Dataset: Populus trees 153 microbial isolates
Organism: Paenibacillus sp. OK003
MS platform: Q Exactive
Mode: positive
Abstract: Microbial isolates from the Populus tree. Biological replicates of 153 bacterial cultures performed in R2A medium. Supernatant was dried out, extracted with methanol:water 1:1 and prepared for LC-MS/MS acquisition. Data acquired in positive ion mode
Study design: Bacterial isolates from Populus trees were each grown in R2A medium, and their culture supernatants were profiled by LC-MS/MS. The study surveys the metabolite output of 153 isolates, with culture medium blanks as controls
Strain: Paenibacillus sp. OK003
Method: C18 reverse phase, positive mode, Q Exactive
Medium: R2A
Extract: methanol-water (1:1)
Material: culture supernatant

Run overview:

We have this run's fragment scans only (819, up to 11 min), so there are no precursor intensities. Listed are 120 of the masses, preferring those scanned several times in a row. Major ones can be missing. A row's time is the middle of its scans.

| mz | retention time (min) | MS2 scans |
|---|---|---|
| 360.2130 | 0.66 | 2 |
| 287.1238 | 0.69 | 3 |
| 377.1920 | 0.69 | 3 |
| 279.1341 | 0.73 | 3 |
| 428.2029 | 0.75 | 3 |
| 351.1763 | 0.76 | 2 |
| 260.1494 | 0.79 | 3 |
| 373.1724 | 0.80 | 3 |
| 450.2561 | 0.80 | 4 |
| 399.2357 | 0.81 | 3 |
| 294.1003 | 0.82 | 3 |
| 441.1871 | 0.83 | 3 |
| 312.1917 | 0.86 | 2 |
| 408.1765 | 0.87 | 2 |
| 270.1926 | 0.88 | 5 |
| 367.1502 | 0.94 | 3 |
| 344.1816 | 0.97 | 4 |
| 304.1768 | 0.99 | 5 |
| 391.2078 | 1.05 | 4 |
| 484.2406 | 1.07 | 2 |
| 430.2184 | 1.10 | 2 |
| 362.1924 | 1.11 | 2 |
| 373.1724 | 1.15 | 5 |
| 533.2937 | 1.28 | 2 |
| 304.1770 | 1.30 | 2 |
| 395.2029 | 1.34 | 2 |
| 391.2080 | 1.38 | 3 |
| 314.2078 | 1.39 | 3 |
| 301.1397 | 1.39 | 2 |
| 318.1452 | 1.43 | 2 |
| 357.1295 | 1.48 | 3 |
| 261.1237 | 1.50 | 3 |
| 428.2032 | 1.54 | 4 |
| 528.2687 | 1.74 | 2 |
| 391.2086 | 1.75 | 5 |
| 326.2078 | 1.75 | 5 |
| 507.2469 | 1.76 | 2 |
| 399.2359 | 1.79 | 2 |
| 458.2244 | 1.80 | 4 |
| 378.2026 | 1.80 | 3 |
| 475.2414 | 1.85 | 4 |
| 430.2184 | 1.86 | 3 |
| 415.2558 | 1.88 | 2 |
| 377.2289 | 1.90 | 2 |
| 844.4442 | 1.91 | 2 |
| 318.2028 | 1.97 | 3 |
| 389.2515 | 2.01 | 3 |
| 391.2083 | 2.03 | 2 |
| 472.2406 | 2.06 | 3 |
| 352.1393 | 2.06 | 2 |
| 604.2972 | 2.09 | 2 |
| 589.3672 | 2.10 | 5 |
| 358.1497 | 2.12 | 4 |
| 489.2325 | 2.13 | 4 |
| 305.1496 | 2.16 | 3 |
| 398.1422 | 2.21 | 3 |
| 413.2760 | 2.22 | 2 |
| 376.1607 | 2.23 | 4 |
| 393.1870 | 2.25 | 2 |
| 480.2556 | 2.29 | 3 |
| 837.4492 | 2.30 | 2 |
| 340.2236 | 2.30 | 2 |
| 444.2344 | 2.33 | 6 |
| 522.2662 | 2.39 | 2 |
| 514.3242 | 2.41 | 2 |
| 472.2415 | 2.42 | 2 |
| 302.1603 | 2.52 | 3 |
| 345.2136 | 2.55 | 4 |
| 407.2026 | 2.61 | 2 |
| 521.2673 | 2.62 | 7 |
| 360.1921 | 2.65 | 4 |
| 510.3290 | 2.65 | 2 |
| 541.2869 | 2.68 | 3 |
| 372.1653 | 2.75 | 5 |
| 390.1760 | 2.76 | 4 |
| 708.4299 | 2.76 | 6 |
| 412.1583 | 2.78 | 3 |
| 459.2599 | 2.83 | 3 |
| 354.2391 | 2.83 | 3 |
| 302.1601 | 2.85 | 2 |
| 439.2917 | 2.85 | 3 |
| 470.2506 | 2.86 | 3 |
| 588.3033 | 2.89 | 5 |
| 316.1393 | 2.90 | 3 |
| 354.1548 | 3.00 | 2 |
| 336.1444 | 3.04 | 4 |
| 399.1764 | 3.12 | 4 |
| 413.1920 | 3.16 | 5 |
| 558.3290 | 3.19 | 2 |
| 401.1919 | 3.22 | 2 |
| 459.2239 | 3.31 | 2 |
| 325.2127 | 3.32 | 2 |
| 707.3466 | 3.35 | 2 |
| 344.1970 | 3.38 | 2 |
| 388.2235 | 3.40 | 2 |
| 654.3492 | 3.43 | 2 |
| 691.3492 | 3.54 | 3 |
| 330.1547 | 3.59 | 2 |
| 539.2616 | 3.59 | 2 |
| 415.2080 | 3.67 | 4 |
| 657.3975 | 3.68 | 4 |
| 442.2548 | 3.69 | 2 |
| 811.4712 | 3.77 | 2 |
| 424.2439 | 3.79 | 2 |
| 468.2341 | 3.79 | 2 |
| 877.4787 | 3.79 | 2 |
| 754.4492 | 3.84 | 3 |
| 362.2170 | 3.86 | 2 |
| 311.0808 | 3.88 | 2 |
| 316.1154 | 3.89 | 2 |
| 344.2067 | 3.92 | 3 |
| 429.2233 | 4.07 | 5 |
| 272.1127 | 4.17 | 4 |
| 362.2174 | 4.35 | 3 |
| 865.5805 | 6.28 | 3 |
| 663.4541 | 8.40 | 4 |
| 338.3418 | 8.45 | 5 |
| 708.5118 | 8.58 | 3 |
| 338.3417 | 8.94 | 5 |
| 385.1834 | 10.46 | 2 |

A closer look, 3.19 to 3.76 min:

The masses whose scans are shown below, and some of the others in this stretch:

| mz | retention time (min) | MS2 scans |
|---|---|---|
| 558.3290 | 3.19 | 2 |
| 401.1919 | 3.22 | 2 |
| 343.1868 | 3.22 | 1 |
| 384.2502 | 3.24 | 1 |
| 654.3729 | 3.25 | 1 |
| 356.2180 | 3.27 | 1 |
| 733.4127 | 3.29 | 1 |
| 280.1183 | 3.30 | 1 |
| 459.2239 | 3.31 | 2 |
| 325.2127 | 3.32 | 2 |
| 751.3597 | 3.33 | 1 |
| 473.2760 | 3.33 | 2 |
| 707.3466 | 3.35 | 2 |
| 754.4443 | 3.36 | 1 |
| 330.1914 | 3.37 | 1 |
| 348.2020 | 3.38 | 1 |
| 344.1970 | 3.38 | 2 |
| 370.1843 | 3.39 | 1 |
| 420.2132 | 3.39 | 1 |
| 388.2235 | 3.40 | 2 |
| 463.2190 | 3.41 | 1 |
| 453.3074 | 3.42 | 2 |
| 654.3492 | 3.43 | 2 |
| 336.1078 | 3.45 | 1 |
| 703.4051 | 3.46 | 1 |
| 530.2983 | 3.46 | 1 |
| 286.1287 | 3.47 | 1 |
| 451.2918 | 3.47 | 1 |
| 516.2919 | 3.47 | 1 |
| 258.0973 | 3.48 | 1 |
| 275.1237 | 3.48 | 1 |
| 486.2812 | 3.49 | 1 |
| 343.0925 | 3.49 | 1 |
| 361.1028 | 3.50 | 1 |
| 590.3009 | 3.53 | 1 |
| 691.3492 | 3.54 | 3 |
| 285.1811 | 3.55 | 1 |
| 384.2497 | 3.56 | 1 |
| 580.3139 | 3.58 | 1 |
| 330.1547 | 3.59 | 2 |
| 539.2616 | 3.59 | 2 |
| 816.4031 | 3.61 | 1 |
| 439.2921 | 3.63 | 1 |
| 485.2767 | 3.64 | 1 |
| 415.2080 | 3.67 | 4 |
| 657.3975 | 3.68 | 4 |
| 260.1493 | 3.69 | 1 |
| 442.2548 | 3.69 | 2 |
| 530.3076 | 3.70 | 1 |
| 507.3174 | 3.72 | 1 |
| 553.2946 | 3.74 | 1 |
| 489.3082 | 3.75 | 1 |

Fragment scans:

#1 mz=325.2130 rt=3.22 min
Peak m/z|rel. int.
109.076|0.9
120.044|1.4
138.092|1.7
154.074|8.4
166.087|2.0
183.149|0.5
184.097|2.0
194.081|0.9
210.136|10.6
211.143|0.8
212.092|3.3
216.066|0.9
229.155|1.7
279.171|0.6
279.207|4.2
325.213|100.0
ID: The ion is C17H29N2O4+.
Fragment ions: m/z 325.213 precursor; m/z 279.207 C16H27N2O2+ (CH2O2 lost); m/z 279.171 C15H23N2O3+ (C2H6O lost); m/z 229.155 C11H21N2O3+ (C6H8O lost); m/z 212.092 C10H14NO4+; m/z 211.143 C11H19N2O2+; m/z 210.136 C11H18N2O2+•; m/z 194.081 C10H12NO3+; m/z 184.097 C9H14NO3+; m/z 183.149 C10H19N2O+; m/z 166.087 C9H12NO2+; m/z 154.074 C7H10N2O2+•; m/z 138.092 C8H12NO+; m/z 120.044 C7H6NO+; m/z 109.076 C6H9N2+

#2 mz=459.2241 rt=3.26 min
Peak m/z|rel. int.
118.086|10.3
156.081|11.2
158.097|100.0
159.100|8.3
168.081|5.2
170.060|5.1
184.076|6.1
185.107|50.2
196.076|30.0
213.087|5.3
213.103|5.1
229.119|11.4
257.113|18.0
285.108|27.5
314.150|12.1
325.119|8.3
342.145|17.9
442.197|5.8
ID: C23H31N4O6+; most likely C23H30N4O6 as [M+H]+. No structure assigned. Class: Carboxylic acids and derivatives.
Fragment ions: m/z 442.197 C23H28N3O6+ (NH3 lost); m/z 342.145 C18H20N3O4+; m/z 325.119 C18H17N2O4+; m/z 314.150 C17H20N3O3+; m/z 285.108 C12H17N2O6+; m/z 257.113 C11H17N2O5+; m/z 229.119 C10H17N2O4+; m/z 213.103 C13H13N2O+; m/z 213.087 C9H13N2O4+; m/z 196.076 C13H10NO+; m/z 185.107 C12H13N2+; m/z 184.076 C12H10NO+; m/z 170.060 C11H8NO+; m/z 168.081 C12H10N+; m/z 158.097 C11H12N+; m/z 156.081 C11H10N+; m/z 118.086 C5H12NO2+

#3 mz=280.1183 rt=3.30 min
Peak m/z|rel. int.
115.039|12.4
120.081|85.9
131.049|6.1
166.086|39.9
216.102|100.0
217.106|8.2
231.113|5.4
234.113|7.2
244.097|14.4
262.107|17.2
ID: C14H18NO5+; most likely C14H17NO5 as [M+H]+. No structure assigned.
Fragment ions: m/z 262.107 C14H16NO4+ (H2O lost); m/z 244.097 C14H14NO3+ (2 H2O lost); m/z 234.113 C13H16NO3+ (CH2O2 lost); m/z 216.102 C13H14NO2+ (CH2O2 + H2O lost); m/z 166.086 C9H12NO2+; m/z 131.049 C9H7O+; m/z 115.039 C5H7O3+
Ranked candidates for C14H17NO5 [M+H]+: 14% 5-[[(1S)-1-carboxy-2-phenylethyl]amino]-5-oxopentanoic acid, O=C(O)CCCC(=O)NC(Cc1ccccc1)C(=O)O; 4% CC(CC(=O)NC(Cc1ccccc1)C(=O)O)C(=O)O (in silico); 4% CC(CC(=O)O)C(=O)NC(Cc1ccccc1)C(=O)O (in silico); 78% something else

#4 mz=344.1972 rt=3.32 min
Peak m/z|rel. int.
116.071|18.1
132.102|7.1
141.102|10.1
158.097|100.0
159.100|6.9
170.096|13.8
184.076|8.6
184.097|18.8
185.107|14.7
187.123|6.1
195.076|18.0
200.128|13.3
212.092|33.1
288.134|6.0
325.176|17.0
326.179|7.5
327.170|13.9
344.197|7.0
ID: C19H26N3O3+; most likely C19H25N3O3 as [M+H]+. No structure assigned.
Fragment ions: m/z 344.197 precursor; m/z 327.170 C19H23N2O3+ (NH3 lost); m/z 288.134 C15H18N3O3+ (C4H8 lost); m/z 200.128 C10H18NO3+; m/z 195.076 C9H11N2O3+; m/z 187.123 C12H15N2+; m/z 185.107 C12H13N2+; m/z 184.097 C9H14NO3+; m/z 184.076 C12H10NO+; m/z 170.096 C12H12N+; m/z 158.097 C11H12N+; m/z 141.102 C7H13N2O+; m/z 132.102 C6H14NO2+; m/z 116.071 C5H10NO2+

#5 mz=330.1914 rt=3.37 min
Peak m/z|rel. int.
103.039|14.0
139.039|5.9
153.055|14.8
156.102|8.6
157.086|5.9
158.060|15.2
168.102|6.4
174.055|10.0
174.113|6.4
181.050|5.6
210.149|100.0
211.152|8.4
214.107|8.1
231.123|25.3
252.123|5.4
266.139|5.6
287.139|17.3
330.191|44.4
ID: The ion is C16H28NO6+.
Fragment ions: m/z 330.191 precursor; m/z 266.139 C14H20NO4+; m/z 252.123 C13H18NO4+; m/z 231.123 C11H19O5+ (C5H9NO lost); m/z 214.107 C10H16NO4+; m/z 210.149 C12H20NO2+; m/z 181.050 C9H9O4+; m/z 174.113 C8H16NO3+; m/z 174.055 C10H8NO2+; m/z 168.102 C9H14NO2+; m/z 158.060 C10H8NO+; m/z 157.086 C8H13O3+; m/z 156.102 C8H14NO2+; m/z 153.055 C8H9O3+; m/z 139.039 C7H7O3+; m/z 103.039 C4H7O3+

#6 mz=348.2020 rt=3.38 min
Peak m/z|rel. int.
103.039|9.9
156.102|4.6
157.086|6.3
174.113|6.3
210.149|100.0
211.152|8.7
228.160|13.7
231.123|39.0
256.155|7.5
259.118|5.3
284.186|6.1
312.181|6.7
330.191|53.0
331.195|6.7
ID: C16H30NO7+; most likely C16H29NO7 as [M+H]+. No structure assigned. Class: Carboxylic acids and derivatives.
Fragment ions: m/z 330.191 C16H28NO6+ (H2O lost); m/z 312.181 C16H26NO5+ (2 H2O lost); m/z 284.186 C15H26NO4+ (CH2O2 + H2O lost); m/z 259.118 C12H19O6+ (C4H11NO lost); m/z 256.155 C13H22NO4+ (C3H8O3 lost); m/z 231.123 C11H19O5+; m/z 228.160 C12H22NO3+; m/z 210.149 C12H20NO2+; m/z 174.113 C8H16NO3+; m/z 157.086 C8H13O3+; m/z 156.102 C8H14NO2+; m/z 103.039 C4H7O3+

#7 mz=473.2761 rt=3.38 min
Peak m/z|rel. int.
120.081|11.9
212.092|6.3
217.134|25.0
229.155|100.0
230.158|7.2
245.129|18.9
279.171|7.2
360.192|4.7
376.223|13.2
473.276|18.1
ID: C25H37N4O5+; most likely C25H36N4O5 as [M+H]+. No structure assigned.
Fragment ions: m/z 473.276 precursor; m/z 376.223 C20H30N3O4+ (C5H7NO lost); m/z 360.192 C19H26N3O4+; m/z 279.171 C15H23N2O3+; m/z 245.129 C14H17N2O2+; m/z 229.155 C11H21N2O3+; m/z 217.134 C13H17N2O+; m/z 212.092 C10H14NO4+

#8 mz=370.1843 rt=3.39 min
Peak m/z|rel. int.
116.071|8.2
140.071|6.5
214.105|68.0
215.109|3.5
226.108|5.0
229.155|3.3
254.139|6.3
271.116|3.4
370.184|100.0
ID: Elutes with scan 6, and together they fit one molecule, C16H29NO7, as [M+H]+ there and [M+Na]+ here. Without that clue: Small ions: 140.071 C7H10NO2+, 116.071 C5H10NO2+.

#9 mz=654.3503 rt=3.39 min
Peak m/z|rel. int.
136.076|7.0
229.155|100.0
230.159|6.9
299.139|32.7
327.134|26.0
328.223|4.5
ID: The ion is C34H48N5O8+.
Fragment ions: m/z 328.223 C16H30N3O4+; m/z 327.134 C18H19N2O4+; m/z 299.139 C17H19N2O3+; m/z 229.155 C11H21N2O3+; m/z 136.076 C8H10NO+

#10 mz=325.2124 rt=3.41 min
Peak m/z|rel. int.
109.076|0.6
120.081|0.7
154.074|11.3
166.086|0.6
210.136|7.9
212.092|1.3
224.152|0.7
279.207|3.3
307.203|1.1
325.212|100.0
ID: The ion is C17H29N2O4+. Class: Carboxylic acids and derivatives.
Fragment ions: m/z 325.212 precursor; m/z 307.203 C17H27N2O3+ (H2O lost); m/z 279.207 C16H27N2O2+ (CH2O2 lost); m/z 212.092 C10H14NO4+; m/z 210.136 C11H18N2O2+•; m/z 166.086 C9H12NO2+; m/z 154.074 C7H10N2O2+•; m/z 109.076 C6H9N2+

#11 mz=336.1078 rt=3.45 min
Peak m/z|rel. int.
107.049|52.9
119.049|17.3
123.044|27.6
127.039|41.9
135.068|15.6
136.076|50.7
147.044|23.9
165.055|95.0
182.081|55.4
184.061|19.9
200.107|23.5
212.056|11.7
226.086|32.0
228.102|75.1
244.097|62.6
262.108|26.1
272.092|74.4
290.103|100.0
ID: C16H18NO7+; most likely C16H17NO7 as [M+H]+. No structure assigned.
Fragment ions: m/z 290.103 C15H16NO5+ (CH2O2 lost); m/z 272.092 C15H14NO4+ (CH2O2 + H2O lost); m/z 262.108 C14H16NO4+ (C2H2O3 lost); m/z 244.097 C14H14NO3+ (C2H4O4 lost); m/z 228.102 C14H14NO2+; m/z 226.086 C14H12NO2+; m/z 212.056 C9H10NO5+; m/z 200.107 C13H14NO+; m/z 184.061 C8H10NO4+; m/z 182.081 C9H12NO3+; m/z 165.055 C9H9O3+; m/z 147.044 C9H7O2+; m/z 136.076 C8H10NO+; m/z 135.068 C8H9NO+•; m/z 127.039 C6H7O3+; m/z 123.044 C7H7O2+; m/z 119.049 C8H7O+; m/z 107.049 C7H7O+

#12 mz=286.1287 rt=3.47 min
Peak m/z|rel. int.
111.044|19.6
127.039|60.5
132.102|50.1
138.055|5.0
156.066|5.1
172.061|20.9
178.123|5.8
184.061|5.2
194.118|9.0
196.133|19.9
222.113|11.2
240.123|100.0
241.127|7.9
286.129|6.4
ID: The ion is C13H20NO6+. Class: Carboxylic acids and derivatives.
Fragment ions: m/z 286.129 precursor; m/z 240.123 C12H18NO4+ (CH2O2 lost); m/z 222.113 C12H16NO3+ (CH2O2 + H2O lost); m/z 196.133 C11H18NO2+ (C2H2O4 lost); m/z 194.118 C11H16NO2+ (C2H4O4 lost); m/z 184.061 C8H10NO4+; m/z 178.123 C11H16NO+; m/z 172.061 C7H10NO4+; m/z 156.066 C7H10NO3+; m/z 138.055 C7H8NO2+; m/z 132.102 C6H14NO2+; m/z 127.039 C6H7O3+; m/z 111.044 C6H7O2+

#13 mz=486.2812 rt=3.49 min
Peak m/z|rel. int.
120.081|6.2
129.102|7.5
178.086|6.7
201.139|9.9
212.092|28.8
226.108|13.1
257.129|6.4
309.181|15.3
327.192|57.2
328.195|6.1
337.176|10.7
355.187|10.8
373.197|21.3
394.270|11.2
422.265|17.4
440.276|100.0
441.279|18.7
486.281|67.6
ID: Tentative composition C23H40N3O8+.
Fragment ions: m/z 486.281 precursor; m/z 440.276 C22H38N3O6+ (CH2O2 lost); m/z 422.265 C22H36N3O5+ (CH2O2 + H2O lost); m/z 394.270 C21H36N3O4+ (C2H4O4 lost); m/z 373.197 C17H29N2O7+; m/z 355.187 C17H27N2O6+; m/z 337.176 C17H25N2O5+; m/z 327.192 C16H27N2O5+; m/z 309.181 C16H25N2O4+; m/z 257.129 C15H17N2O2+; m/z 226.108 C11H16NO4+; m/z 212.092 C10H14NO4+; m/z 201.139 C13H17N2+; m/z 178.086 C10H12NO2+

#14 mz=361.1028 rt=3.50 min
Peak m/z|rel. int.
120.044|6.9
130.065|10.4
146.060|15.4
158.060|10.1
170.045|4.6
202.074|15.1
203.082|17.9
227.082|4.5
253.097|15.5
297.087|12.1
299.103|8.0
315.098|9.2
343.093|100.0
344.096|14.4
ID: C17H17N2O7+; most likely C17H16N2O7 as [M+H]+. No structure assigned.
Fragment ions: m/z 343.093 C17H15N2O6+ (H2O lost); m/z 315.098 C16H15N2O5+ (CH2O2 lost); m/z 299.103 C16H15N2O4+ (CH2O3 lost); m/z 297.087 C16H13N2O4+ (CH2O2 + H2O lost); m/z 253.097 C15H13N2O2+; m/z 227.082 C13H11N2O2+; m/z 203.082 C11H11N2O2+; m/z 202.074 C11H10N2O2+•; m/z 170.045 C7H8NO4+; m/z 158.060 C10H8NO+; m/z 146.060 C9H8NO+; m/z 130.065 C9H8N+; m/z 120.044 C7H6NO+

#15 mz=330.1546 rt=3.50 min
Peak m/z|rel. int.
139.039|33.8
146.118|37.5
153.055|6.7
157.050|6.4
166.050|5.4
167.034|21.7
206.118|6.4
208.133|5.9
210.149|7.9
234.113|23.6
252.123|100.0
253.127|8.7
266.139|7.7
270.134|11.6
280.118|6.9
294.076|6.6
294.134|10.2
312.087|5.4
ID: C15H24NO7+; most likely C15H23NO7 as [M+H]+. No structure assigned.
Fragment ions: m/z 294.134 C15H20NO5+ (2 H2O lost); m/z 280.118 C14H18NO5+; m/z 270.134 C13H20NO5+ (C2H4O2 lost); m/z 266.139 C14H20NO4+ (CH2O2 + H2O lost); m/z 252.123 C13H18NO4+ (C2H6O3 lost); m/z 234.113 C13H16NO3+; m/z 210.149 C12H20NO2+; m/z 208.133 C12H18NO2+; m/z 206.118 C12H16NO2+; m/z 167.034 C8H7O4+; m/z 166.050 C8H8NO3+; m/z 157.050 C7H9O4+; m/z 153.055 C8H9O3+; m/z 146.118 C7H16NO2+; m/z 139.039 C7H7O3+

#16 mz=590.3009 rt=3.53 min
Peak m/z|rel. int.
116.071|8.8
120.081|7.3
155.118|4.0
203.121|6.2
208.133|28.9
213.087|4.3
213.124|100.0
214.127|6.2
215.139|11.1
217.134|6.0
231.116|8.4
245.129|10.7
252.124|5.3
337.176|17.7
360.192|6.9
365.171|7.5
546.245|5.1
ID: C29H44N5O6S+; most likely C29H43N5O6S as [M+H]+. No structure assigned.
Fragment ions: m/z 365.171 C18H25N2O6+; m/z 337.176 C17H25N2O5+; m/z 245.129 C14H17N2O2+; m/z 217.134 C13H17N2O+; m/z 215.139 C10H19N2O3+; m/z 213.124 C10H17N2O3+; m/z 213.087 C9H13N2O4+; m/z 208.133 C12H18NO2+; m/z 203.121 C9H19N2OS+; m/z 155.118 C8H15N2O+; m/z 116.071 C5H10NO2+
Ranked candidates for C29H43N5O6S [M+H]+: 20% CSCCC(NC(=O)C(N)C(C)C)C(=O)NC(Cc1ccccc1)C(=O)N1CCCC1C(=O)N1CCCC1C(=O)O (in silico); 80% something else

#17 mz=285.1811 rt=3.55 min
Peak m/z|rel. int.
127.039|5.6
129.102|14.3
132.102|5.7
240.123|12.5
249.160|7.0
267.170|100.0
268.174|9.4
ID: Tentative composition C14H25N2O4+.
Fragment ions: m/z 267.170 C14H23N2O3+ (H2O lost); m/z 249.160 C14H21N2O2+ (2 H2O lost); m/z 240.123 C12H18NO4+ (C2H7N lost); m/z 132.102 C6H14NO2+; m/z 127.039 C6H7O3+

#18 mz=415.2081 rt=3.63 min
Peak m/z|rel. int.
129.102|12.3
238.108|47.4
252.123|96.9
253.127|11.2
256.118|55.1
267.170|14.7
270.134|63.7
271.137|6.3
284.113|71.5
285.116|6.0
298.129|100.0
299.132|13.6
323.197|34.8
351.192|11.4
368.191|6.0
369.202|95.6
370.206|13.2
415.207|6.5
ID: C19H31N2O8+; most likely C19H30N2O8 as [M+H]+. No structure assigned.
Fragment ions: m/z 415.207 precursor; m/z 369.202 C18H29N2O6+ (CH2O2 lost); m/z 351.192 C18H27N2O5+ (CH2O2 + H2O lost); m/z 323.197 C17H27N2O4+ (C2H4O4 lost); m/z 298.129 C14H20NO6+; m/z 284.113 C13H18NO6+; m/z 270.134 C13H20NO5+; m/z 267.170 C14H23N2O3+; m/z 256.118 C12H18NO5+; m/z 252.123 C13H18NO4+; m/z 238.108 C12H16NO4+

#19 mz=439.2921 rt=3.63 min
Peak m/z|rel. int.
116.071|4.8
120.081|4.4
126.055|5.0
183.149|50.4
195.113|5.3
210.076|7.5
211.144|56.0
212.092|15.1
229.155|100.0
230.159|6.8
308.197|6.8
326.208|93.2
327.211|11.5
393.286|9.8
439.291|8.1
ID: C22H39N4O5+; most likely C22H38N4O5 as [M+H]+. No structure assigned.
Fragment ions: m/z 439.291 precursor; m/z 393.286 C21H37N4O3+ (CH2O2 lost); m/z 326.208 C16H28N3O4+; m/z 308.197 C16H26N3O3+; m/z 229.155 C11H21N2O3+; m/z 212.092 C10H14NO4+; m/z 211.144 C11H19N2O2+; m/z 210.076 C10H12NO4+; m/z 195.113 C10H15N2O2+; m/z 183.149 C10H19N2O+; m/z 126.055 C6H8NO2+; m/z 116.071 C5H10NO2+
Ranked candidates for C22H38N4O5 [M+H]+: 9% CC(C)CC(N)C(=O)N1CCCC1C(=O)N1CCCC1C(=O)NC(CC(C)C)C(=O)O; 7% CCC(C)C(N)C(=O)N1CCCC1C(=O)N1CCCC1C(=O)NC(CC(C)C)C(=O)O (in silico); 4% CCC(C)C(NC(=O)C1CCCN1C(=O)C1CCCN1C(=O)C(N)CC(C)C)C(=O)O (in silico); 4% CCC(C)C(N)C(=O)N1CCCC1C(=O)N1CCCC1C(=O)NC(C(=O)O)C(C)CC (in silico); 76% something else

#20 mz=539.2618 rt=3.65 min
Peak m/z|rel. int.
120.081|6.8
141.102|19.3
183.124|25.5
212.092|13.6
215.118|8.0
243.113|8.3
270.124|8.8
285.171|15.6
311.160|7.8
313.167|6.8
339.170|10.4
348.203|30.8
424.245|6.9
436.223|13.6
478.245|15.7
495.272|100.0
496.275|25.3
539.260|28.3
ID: C27H35N6O6+; most likely C27H34N6O6 as [M+H]+. No structure assigned. Class: Carboxylic acids and derivatives.
Fragment ions: m/z 539.260 precursor; m/z 495.272 C26H35N6O4+ (CO2 lost); m/z 478.245 C26H32N5O4+ (CH3NO2 lost); m/z 436.223 C25H30N3O4+; m/z 348.203 C17H26N5O3+; m/z 339.170 C20H23N2O3+; m/z 313.167 C17H21N4O2+; m/z 311.160 C15H23N2O5+; m/z 270.124 C15H16N3O2+; m/z 243.113 C14H15N2O2+; m/z 215.118 C13H15N2O+; m/z 212.092 C10H14NO4+; m/z 183.124 C8H15N4O+; m/z 141.102 C7H13N2O+

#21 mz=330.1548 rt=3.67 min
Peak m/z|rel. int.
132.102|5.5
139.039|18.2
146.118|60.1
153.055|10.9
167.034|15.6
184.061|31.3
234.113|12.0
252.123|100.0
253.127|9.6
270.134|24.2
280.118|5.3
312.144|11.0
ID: The ion is C15H24NO7+.
Fragment ions: m/z 312.144 C15H22NO6+ (H2O lost); m/z 280.118 C14H18NO5+; m/z 270.134 C13H20NO5+ (C2H4O2 lost); m/z 252.123 C13H18NO4+ (C2H6O3 lost); m/z 234.113 C13H16NO3+; m/z 184.061 C8H10NO4+; m/z 167.034 C8H7O4+; m/z 153.055 C8H9O3+; m/z 146.118 C7H16NO2+; m/z 139.039 C7H7O3+; m/z 132.102 C6H14NO2+

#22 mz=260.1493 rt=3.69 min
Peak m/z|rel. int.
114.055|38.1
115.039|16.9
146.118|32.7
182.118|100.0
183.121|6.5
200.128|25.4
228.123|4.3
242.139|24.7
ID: C12H22NO5+; most likely C12H21NO5 as [M+H]+. No structure assigned. Class: Carboxylic acids and derivatives.
Fragment ions: m/z 242.139 C12H20NO4+ (H2O lost); m/z 228.123 C11H18NO4+ (CH4O lost); m/z 200.128 C10H18NO3+ (C2H4O2 lost); m/z 182.118 C10H16NO2+ (C2H6O3 lost); m/z 146.118 C7H16NO2+; m/z 115.039 C5H7O3+; m/z 114.055 C5H8NO2+
Ranked candidates for C12H21NO5 [M+H]+: 29% CCC(C)C(NC(=O)CCCC(=O)O)C(=O)OC; 11% COC(=O)C(CC(C)C)NC(=O)CCCC(=O)O; 60% something else

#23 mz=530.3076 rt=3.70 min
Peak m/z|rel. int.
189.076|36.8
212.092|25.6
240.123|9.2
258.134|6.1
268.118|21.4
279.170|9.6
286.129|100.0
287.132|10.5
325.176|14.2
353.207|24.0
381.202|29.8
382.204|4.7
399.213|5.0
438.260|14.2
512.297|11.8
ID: C25H44N3O9+; most likely C25H43N3O9 as [M+H]+. No structure assigned.
Fragment ions: m/z 512.297 C25H42N3O8+ (H2O lost); m/z 438.260 C22H36N3O6+ (C3H8O3 lost); m/z 399.213 C19H31N2O7+; m/z 381.202 C19H29N2O6+; m/z 353.207 C18H29N2O5+; m/z 325.176 C16H25N2O5+; m/z 286.129 C13H20NO6+; m/z 279.170 C15H23N2O3+; m/z 268.118 C13H18NO5+; m/z 258.134 C12H20NO5+; m/z 240.123 C12H18NO4+; m/z 212.092 C10H14NO4+; m/z 189.076 C8H13O5+

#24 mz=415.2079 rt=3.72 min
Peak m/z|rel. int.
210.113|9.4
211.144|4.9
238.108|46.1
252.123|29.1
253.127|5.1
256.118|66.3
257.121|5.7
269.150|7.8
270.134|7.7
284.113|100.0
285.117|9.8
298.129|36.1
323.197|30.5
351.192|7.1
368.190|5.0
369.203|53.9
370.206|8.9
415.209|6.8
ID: C19H31N2O8+; most likely C19H30N2O8 as [M+H]+. No structure assigned.
Fragment ions: m/z 415.209 precursor; m/z 369.203 C18H29N2O6+ (CH2O2 lost); m/z 351.192 C18H27N2O5+ (CH2O2 + H2O lost); m/z 323.197 C17H27N2O4+ (C2H4O4 lost); m/z 298.129 C14H20NO6+; m/z 284.113 C13H18NO6+; m/z 270.134 C13H20NO5+; m/z 269.150 C13H21N2O4+; m/z 256.118 C12H18NO5+; m/z 252.123 C13H18NO4+; m/z 238.108 C12H16NO4+; m/z 211.144 C11H19N2O2+; m/z 210.113 C11H16NO3+

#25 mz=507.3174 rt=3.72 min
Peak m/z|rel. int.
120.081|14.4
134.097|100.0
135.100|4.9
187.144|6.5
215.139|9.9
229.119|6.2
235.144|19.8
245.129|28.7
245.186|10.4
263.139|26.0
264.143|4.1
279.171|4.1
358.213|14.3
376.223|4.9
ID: C26H43N4O6+; most likely C26H42N4O6 as [M+H]+. No structure assigned.
Fragment ions: m/z 376.223 C20H30N3O4+; m/z 358.213 C20H28N3O3+; m/z 279.171 C15H23N2O3+; m/z 263.139 C14H19N2O3+; m/z 245.186 C12H25N2O3+; m/z 245.129 C14H17N2O2+; m/z 235.144 C13H19N2O2+; m/z 229.119 C10H17N2O4+; m/z 215.139 C10H19N2O3+; m/z 187.144 C9H19N2O2+; m/z 134.097 C9H12N+

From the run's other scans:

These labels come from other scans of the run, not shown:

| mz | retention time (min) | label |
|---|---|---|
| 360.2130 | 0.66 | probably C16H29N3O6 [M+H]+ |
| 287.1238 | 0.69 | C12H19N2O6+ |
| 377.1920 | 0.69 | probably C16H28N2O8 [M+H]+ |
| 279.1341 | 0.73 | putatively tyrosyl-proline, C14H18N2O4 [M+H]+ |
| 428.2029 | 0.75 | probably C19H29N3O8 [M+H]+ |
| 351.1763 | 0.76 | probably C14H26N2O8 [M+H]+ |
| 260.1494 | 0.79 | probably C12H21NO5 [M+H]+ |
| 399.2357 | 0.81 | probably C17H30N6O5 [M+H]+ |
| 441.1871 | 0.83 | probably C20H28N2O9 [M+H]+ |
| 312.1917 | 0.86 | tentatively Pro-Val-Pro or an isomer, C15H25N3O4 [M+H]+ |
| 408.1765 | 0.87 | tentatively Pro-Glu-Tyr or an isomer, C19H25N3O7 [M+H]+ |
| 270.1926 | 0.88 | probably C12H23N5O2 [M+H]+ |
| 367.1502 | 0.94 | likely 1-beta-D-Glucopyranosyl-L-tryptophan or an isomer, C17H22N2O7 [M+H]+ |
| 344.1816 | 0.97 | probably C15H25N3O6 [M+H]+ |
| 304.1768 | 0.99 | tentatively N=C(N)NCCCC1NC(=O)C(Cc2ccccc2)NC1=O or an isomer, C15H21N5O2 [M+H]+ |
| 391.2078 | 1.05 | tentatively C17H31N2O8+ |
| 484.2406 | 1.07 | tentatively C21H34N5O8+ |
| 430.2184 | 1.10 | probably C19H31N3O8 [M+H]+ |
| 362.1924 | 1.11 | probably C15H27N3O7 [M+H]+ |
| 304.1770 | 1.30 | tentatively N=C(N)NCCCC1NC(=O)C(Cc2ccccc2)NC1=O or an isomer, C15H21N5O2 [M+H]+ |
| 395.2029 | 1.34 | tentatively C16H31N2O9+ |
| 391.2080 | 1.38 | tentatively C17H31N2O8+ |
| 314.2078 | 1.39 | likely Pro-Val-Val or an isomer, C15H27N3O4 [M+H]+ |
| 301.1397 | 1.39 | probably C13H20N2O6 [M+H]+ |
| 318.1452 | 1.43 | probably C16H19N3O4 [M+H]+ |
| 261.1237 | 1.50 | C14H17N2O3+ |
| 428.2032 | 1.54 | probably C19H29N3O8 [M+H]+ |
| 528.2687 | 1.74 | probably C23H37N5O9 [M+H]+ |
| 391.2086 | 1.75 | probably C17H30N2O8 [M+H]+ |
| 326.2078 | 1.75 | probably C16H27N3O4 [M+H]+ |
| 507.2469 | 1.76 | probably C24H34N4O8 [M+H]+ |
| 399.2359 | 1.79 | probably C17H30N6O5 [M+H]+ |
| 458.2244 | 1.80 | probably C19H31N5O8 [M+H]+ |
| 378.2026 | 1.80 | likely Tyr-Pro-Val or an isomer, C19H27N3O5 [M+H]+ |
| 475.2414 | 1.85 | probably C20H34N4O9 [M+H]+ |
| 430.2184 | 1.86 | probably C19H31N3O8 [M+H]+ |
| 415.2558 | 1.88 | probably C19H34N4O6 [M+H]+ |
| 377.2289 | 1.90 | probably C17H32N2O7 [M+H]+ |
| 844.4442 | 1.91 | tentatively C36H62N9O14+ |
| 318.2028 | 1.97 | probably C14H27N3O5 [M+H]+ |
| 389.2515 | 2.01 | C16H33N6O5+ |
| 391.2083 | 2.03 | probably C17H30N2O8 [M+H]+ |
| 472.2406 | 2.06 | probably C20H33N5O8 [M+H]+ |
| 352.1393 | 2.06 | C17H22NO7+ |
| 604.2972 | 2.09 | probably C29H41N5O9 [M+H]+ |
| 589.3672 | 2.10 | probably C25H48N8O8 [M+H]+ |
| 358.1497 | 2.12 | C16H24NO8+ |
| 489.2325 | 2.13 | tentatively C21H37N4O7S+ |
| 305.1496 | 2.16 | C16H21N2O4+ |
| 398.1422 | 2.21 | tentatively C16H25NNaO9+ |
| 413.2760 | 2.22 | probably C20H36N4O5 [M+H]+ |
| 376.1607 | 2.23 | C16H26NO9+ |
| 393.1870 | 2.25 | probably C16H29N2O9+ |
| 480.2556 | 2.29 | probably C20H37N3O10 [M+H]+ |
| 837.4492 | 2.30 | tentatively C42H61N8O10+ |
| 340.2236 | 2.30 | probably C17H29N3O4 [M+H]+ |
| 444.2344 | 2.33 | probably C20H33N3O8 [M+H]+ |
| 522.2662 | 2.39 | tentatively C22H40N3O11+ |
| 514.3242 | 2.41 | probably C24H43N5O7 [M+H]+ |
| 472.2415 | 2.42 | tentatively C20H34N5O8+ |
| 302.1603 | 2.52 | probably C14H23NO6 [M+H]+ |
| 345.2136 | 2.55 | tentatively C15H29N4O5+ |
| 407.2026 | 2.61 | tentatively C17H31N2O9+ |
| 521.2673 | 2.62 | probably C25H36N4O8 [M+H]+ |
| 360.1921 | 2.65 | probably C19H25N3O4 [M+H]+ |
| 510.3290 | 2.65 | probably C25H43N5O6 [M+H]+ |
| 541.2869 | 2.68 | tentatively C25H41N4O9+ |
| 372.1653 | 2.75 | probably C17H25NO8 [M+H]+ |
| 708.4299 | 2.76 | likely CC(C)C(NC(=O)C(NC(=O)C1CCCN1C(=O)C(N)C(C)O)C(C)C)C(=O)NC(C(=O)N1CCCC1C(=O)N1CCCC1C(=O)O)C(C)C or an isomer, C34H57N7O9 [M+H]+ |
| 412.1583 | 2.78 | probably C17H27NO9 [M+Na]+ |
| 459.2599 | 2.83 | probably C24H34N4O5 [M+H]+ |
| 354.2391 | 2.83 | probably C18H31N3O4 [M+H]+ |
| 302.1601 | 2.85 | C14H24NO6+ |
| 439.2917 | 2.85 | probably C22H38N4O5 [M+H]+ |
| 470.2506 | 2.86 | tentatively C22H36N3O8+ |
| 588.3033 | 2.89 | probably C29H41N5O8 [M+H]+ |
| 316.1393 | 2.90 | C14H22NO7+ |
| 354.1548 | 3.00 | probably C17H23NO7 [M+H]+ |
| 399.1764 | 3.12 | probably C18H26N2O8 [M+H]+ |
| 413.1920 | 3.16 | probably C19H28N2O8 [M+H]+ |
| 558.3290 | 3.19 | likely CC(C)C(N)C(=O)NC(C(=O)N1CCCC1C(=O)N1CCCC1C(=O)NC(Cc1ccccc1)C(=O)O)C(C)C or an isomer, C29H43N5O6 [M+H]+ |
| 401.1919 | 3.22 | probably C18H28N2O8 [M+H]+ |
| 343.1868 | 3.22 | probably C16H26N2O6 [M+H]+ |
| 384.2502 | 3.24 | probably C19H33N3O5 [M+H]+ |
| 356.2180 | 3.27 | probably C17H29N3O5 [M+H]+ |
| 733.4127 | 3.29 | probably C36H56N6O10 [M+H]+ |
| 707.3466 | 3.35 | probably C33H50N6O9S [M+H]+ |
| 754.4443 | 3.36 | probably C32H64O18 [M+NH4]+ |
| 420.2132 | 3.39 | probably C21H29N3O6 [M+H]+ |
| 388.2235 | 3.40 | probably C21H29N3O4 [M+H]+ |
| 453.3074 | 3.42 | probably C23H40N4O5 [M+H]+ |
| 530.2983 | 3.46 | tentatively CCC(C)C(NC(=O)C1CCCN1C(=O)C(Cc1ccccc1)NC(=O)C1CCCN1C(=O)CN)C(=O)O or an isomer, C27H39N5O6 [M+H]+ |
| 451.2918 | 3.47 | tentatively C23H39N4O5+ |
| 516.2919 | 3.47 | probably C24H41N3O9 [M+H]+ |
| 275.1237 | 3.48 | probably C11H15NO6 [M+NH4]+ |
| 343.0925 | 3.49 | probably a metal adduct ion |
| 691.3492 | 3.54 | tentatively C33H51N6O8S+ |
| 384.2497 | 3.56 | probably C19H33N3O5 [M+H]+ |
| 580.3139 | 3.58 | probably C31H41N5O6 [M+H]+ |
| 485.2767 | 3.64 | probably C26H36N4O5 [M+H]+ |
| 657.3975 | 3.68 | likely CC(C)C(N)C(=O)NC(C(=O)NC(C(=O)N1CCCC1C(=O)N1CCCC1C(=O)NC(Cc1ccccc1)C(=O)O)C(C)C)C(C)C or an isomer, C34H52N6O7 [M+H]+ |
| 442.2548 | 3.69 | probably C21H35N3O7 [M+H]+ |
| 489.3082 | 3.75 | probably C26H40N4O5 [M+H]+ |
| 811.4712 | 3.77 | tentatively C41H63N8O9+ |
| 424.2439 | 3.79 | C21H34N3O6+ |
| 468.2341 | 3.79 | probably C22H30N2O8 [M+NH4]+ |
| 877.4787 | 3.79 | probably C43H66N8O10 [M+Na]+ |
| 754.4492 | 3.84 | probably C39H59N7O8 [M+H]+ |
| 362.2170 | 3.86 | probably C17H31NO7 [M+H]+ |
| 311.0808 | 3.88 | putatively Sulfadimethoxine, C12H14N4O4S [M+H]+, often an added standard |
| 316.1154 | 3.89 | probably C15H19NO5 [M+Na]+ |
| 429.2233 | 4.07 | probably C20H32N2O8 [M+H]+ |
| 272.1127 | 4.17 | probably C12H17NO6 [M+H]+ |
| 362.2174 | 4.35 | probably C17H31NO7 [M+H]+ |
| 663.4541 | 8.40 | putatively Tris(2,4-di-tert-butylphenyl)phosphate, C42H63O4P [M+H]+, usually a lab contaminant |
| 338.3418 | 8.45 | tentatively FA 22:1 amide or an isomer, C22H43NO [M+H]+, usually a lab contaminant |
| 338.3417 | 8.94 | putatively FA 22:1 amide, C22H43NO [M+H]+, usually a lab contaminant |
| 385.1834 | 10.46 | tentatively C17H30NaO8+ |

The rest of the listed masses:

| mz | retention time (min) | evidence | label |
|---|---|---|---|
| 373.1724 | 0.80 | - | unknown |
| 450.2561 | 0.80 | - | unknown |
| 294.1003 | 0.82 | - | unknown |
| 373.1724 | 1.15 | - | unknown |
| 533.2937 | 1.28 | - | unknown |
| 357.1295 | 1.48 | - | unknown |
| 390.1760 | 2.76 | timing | probably [M+H]+ of the molecule that gives 412.1583 (C17H27NO9) |
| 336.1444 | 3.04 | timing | probably [M+H-H2O]+ of the molecule that gives 354.1548 (C17H23NO7) |
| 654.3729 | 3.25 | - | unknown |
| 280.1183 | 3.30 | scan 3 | probably C14H17NO5 [M+H]+ |
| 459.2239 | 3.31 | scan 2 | probably C23H30N4O6 [M+H]+ |
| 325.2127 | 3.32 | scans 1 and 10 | C17H29N2O4+ |
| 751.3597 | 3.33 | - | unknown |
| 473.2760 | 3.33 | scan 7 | probably C25H36N4O5 [M+H]+ |
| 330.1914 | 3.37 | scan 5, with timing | probably [M+H-H2O]+ of the molecule that gives 348.2020 (C16H29NO7) |
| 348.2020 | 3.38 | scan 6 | probably C16H29NO7 [M+H]+ |
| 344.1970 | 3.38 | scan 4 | probably C19H25N3O3 [M+H]+ |
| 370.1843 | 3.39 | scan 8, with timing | probably [M+Na]+ of the molecule that gives 348.2020 (C16H29NO7) |
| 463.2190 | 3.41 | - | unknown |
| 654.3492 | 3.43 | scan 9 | C34H48N5O8+ |
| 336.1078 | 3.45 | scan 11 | probably C16H17NO7 [M+H]+ |
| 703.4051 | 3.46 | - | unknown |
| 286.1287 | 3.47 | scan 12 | C13H20NO6+ |
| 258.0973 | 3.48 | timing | probably [M+H]+ of the molecule that gives 275.1237 (C11H15NO6) |
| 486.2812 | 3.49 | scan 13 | tentatively C23H40N3O8+ |
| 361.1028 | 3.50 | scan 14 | probably C17H16N2O7 [M+H]+ |
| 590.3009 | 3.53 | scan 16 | probably C29H43N5O6S [M+H]+ |
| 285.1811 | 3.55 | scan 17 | tentatively C14H25N2O4+ |
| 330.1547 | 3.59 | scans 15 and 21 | probably C15H23NO7 [M+H]+ |
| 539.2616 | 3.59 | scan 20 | probably C27H34N6O6 [M+H]+ |
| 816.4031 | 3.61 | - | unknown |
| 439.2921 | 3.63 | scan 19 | probably C22H38N4O5 [M+H]+ |
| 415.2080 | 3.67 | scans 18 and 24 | probably C19H30N2O8 [M+H]+ |
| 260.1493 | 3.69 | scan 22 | probably C12H21NO5 [M+H]+ |
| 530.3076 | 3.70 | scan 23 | probably C25H43N3O9 [M+H]+ |
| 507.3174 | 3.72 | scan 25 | probably C26H42N4O6 [M+H]+ |
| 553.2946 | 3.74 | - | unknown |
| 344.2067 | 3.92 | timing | probably [M+H-H2O]+ of the molecule that gives 362.2170 (C17H31NO7) |
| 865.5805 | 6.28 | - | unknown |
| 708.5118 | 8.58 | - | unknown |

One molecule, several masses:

- At 2.78 min, 2 masses probably come from one molecule, C17H27NO9: 412.1583 [M+Na]+ and 390.1760 [M+H]+.
- At 3.00 min, 2 masses probably come from one molecule, C17H23NO7: 354.1548 [M+H]+ and 336.1444 [M+H-H2O]+.
- At 3.38 min, 3 masses probably come from one molecule, C16H29NO7: 348.2020 [M+H]+, 370.1843 [M+Na]+ and 330.1914 [M+H-H2O]+.
- At 3.48 min, 2 masses probably come from one molecule, C11H15NO6: 275.1237 [M+NH4]+ and 258.0973 [M+H]+.
- At 3.86 min, 2 masses probably come from one molecule, C17H31NO7: 362.2170 [M+H]+ and 344.2067 [M+H-H2O]+.